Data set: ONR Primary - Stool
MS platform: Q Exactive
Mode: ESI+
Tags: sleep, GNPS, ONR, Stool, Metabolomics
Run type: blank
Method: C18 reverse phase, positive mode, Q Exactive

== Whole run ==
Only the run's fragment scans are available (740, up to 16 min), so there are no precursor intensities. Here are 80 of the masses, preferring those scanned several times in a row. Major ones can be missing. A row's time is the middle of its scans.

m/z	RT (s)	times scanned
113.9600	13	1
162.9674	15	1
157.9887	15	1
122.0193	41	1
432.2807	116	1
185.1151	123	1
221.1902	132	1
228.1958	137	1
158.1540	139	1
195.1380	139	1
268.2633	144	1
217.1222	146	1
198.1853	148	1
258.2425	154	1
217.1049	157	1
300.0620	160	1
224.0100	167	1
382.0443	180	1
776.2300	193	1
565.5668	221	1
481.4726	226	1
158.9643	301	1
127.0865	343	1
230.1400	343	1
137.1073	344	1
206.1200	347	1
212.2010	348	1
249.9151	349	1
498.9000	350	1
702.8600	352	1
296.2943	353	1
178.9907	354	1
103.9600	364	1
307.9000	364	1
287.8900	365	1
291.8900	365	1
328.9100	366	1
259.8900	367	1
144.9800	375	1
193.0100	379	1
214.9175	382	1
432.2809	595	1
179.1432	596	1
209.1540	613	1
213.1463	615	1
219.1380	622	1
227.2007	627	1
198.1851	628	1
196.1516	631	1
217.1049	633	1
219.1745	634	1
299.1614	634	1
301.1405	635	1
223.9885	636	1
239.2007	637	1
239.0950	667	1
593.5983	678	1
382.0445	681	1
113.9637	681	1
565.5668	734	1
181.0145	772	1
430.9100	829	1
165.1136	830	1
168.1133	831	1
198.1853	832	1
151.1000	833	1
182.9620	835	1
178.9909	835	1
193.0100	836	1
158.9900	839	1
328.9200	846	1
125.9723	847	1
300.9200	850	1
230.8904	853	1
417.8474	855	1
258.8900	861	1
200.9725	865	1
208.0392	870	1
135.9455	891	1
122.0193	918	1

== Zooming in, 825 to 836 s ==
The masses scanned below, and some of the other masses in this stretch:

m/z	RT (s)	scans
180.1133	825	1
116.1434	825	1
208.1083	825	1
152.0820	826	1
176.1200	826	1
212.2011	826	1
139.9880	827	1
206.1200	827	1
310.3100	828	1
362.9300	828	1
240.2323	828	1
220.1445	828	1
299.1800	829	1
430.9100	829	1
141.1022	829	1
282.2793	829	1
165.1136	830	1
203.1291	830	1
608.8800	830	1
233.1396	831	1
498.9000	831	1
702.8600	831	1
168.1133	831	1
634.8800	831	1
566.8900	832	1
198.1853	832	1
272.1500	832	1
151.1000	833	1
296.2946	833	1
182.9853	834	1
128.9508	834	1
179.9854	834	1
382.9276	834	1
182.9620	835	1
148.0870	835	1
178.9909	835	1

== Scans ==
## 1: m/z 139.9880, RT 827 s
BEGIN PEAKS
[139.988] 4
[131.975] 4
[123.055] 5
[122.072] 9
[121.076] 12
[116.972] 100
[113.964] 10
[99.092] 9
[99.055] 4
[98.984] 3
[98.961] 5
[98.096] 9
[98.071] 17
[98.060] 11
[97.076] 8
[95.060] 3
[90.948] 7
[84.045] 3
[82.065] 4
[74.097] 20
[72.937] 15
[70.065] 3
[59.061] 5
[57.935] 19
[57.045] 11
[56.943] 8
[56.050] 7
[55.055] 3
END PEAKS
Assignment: Likely nickel adduct ion: NiC4H6N2+. Estimated probability 0.60.

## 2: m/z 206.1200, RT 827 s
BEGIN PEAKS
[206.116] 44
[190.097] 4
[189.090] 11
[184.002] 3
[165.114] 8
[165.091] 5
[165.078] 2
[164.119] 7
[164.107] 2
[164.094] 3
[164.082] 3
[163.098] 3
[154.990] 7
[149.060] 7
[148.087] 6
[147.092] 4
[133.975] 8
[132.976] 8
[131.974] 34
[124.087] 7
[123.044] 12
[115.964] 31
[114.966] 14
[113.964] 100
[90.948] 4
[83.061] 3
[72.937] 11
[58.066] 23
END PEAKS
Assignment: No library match. No formula scored well.

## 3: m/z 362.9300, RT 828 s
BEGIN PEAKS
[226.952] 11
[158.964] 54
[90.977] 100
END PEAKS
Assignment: Likely salt cluster ion. Estimated probability 0.97.

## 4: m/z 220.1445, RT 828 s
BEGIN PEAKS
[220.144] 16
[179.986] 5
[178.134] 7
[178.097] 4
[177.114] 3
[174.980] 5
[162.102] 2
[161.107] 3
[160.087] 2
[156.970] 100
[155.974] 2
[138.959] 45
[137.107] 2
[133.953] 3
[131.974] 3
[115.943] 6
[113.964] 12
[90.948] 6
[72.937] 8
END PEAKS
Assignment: Tentative composition C12H18N3O+. This ion alone may not settle the call. Some main peaks are unassigned, so the spectrum may be mixed.

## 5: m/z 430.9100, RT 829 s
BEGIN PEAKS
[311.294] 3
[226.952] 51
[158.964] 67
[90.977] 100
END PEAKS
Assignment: Likely salt cluster ion. Estimated probability 0.80.

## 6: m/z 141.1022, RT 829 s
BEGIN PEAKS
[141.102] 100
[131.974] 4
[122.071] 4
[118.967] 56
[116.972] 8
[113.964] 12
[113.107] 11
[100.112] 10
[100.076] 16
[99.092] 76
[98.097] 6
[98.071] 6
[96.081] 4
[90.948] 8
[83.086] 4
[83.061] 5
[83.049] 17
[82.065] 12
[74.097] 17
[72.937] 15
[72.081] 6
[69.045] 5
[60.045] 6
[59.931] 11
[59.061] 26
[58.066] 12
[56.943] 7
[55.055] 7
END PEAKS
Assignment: Ion C7H13N2O+, likely [M+H]+ of C7H12N2O; structure open. Estimated probability 0.88.
Assigned peaks:
55.055: C4H7+ loss of C3H6N2O
58.066: C3H8N+ loss of C4H5NO
59.061: C2H7N2+ loss of C5H6O
60.045: C2H6NO+ loss of C5H7N
69.045: C3H5N2+ loss of C4H8O
72.081: C4H10N+ loss of C3H3NO
74.097: C4H12N+ loss of C3HNO
82.065: C5H8N+ loss of C2H5NO
83.049: C5H7O+ loss of C2H6N2
83.061: C4H7N2+ loss of C3H6O
83.086: C6H11+ loss of CH2N2O
96.081: C6H10N+ loss of CH3NO
98.097: C6H12N+ loss of HNCO
99.092: C5H11N2+ loss of C2H2O
100.076: C5H10NO+ loss of C2H3N
113.107: C6H13N2+ loss of CO
141.102: precursor

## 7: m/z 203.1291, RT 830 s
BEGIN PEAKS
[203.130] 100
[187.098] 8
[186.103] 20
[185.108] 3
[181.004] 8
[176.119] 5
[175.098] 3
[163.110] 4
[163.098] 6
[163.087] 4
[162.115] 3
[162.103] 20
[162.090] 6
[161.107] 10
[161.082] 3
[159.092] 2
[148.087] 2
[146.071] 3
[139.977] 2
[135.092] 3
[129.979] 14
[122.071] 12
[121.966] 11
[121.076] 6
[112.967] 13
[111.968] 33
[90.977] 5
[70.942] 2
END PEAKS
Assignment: Tentative composition C11H15N4+. Estimated probability 0.56.
Assigned peaks:
121.076: C7H9N2+ loss of C4H6N2
122.071: C6H8N3+ loss of C5H7N
135.092: C8H11N2+ loss of C3H4N2
146.071: C8H8N3+ loss of C3H7N
148.087: C8H10N3+ loss of C3H5N
159.092: C10H11N2+ loss of CH4N2
161.082: C8H9N4+ loss of C3H6
161.107: C10H13N2+ loss of CH2N2
162.090: C8H10N4+•
162.103: C9H12N3+ loss of C2H3N
163.098: C8H11N4+ loss of C3H4
163.110: C9H13N3+•
175.098: C9H11N4+ loss of C2H4
176.119: C10H14N3+ loss of HCN
186.103: C11H12N3+ loss of NH3
187.098: C10H11N4+ loss of CH4
203.130: precursor

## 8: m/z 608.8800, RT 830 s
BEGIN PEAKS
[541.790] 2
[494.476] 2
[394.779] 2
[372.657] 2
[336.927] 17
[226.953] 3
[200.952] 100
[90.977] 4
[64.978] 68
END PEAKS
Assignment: Likely inorganic or metal-containing ion. Estimated probability 0.80.

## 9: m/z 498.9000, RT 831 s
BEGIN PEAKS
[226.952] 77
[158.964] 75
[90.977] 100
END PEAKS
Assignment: Likely salt cluster ion. Estimated probability 0.96.

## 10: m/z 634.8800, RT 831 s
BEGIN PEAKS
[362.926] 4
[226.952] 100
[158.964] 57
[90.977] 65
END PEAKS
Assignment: Likely salt cluster ion. Estimated probability 0.80.

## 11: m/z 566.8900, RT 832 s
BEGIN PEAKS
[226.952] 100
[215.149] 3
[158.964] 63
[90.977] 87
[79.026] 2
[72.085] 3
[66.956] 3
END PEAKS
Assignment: Likely salt cluster ion. Estimated probability 0.80.

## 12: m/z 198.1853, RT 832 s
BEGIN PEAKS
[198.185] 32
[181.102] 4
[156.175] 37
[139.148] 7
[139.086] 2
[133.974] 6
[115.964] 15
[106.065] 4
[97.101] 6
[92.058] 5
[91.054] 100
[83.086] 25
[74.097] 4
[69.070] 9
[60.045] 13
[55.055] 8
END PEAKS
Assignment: Ion C12H24NO+, likely [M+H]+ of C12H23NO; structure open. Estimated probability 0.86.
Assigned peaks:
55.055: C4H7+
60.045: C2H6NO+
69.070: C5H9+
83.086: C6H11+
91.054: C7H7+
97.101: C7H13+
139.148: C10H19+ loss of C2H5NO
156.175: C10H22N+ loss of C2H2O
198.185: precursor

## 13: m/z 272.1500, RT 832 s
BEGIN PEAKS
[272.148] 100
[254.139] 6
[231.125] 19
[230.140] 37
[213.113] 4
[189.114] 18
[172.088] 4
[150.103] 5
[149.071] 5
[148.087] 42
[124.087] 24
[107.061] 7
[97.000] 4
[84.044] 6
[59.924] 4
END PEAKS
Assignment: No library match. No formula scored well. Mass differences fit H2O to 254.139.

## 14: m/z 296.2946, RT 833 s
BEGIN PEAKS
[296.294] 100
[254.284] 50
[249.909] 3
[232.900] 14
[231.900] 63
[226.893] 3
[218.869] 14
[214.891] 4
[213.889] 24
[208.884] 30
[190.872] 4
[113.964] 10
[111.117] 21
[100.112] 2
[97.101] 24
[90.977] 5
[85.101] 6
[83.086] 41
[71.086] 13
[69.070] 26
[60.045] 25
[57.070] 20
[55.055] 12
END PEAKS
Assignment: The ion is C19H38NO+. This scan alone may not settle the call. Estimated probability 0.94.
Assigned peaks:
55.055: C4H7+
57.070: C4H9+
60.045: C2H6NO+
69.070: C5H9+
71.086: C5H11+
83.086: C6H11+
85.101: C6H13+
97.101: C7H13+
111.117: C8H15+
254.284: C17H36N+ loss of C2H2O
296.294: precursor

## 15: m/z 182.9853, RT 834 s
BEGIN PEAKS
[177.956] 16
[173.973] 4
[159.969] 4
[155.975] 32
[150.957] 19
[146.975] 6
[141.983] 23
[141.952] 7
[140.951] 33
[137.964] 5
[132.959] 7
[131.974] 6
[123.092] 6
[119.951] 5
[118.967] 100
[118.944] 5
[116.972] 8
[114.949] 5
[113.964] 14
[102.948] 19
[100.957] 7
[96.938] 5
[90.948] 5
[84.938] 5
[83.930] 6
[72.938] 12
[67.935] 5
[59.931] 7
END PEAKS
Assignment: Likely inorganic or metal-containing ion. Estimated probability 0.80.

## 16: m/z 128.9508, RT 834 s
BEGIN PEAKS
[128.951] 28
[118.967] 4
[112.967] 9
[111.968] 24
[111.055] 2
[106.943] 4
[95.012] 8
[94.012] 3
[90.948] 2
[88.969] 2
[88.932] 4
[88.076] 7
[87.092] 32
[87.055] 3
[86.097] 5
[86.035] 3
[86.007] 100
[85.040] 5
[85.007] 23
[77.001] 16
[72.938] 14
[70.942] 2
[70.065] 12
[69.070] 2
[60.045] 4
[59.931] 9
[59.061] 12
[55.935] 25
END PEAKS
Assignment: Likely inorganic or metal-containing ion. This scan alone may not settle the call. Estimated probability 0.78.

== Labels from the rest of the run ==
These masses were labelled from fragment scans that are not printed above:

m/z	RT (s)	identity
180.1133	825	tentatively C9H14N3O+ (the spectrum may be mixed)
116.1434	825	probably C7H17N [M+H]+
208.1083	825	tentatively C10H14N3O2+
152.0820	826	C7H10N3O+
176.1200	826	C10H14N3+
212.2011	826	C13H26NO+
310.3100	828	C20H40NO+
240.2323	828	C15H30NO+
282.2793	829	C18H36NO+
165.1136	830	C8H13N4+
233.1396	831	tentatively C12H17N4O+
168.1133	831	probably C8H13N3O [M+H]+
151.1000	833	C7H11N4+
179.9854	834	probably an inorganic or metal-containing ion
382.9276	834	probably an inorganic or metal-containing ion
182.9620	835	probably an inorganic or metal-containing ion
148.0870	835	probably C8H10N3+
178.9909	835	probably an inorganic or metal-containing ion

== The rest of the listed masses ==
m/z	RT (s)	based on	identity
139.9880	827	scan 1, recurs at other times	probably a nickel adduct ion (perhaps background, or a peak's tail)
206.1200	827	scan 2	no label
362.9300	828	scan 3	probably a salt cluster ion
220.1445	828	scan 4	tentatively C12H18N3O+ (the spectrum may be mixed)
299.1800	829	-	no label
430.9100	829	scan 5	probably a salt cluster ion
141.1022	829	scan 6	probably C7H12N2O [M+H]+
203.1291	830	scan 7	tentatively C11H15N4+
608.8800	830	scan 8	probably an inorganic or metal-containing ion
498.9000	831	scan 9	probably a salt cluster ion
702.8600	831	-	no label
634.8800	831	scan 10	probably a salt cluster ion
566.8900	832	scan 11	probably a salt cluster ion
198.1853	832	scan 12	probably C12H23NO [M+H]+
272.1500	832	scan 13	no label
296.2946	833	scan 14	probably C19H38NO+
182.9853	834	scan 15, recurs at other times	probably an inorganic or metal-containing ion (perhaps background, or a peak's tail)
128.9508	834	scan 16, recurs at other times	probably an inorganic or metal-containing ion (perhaps background, or a peak's tail)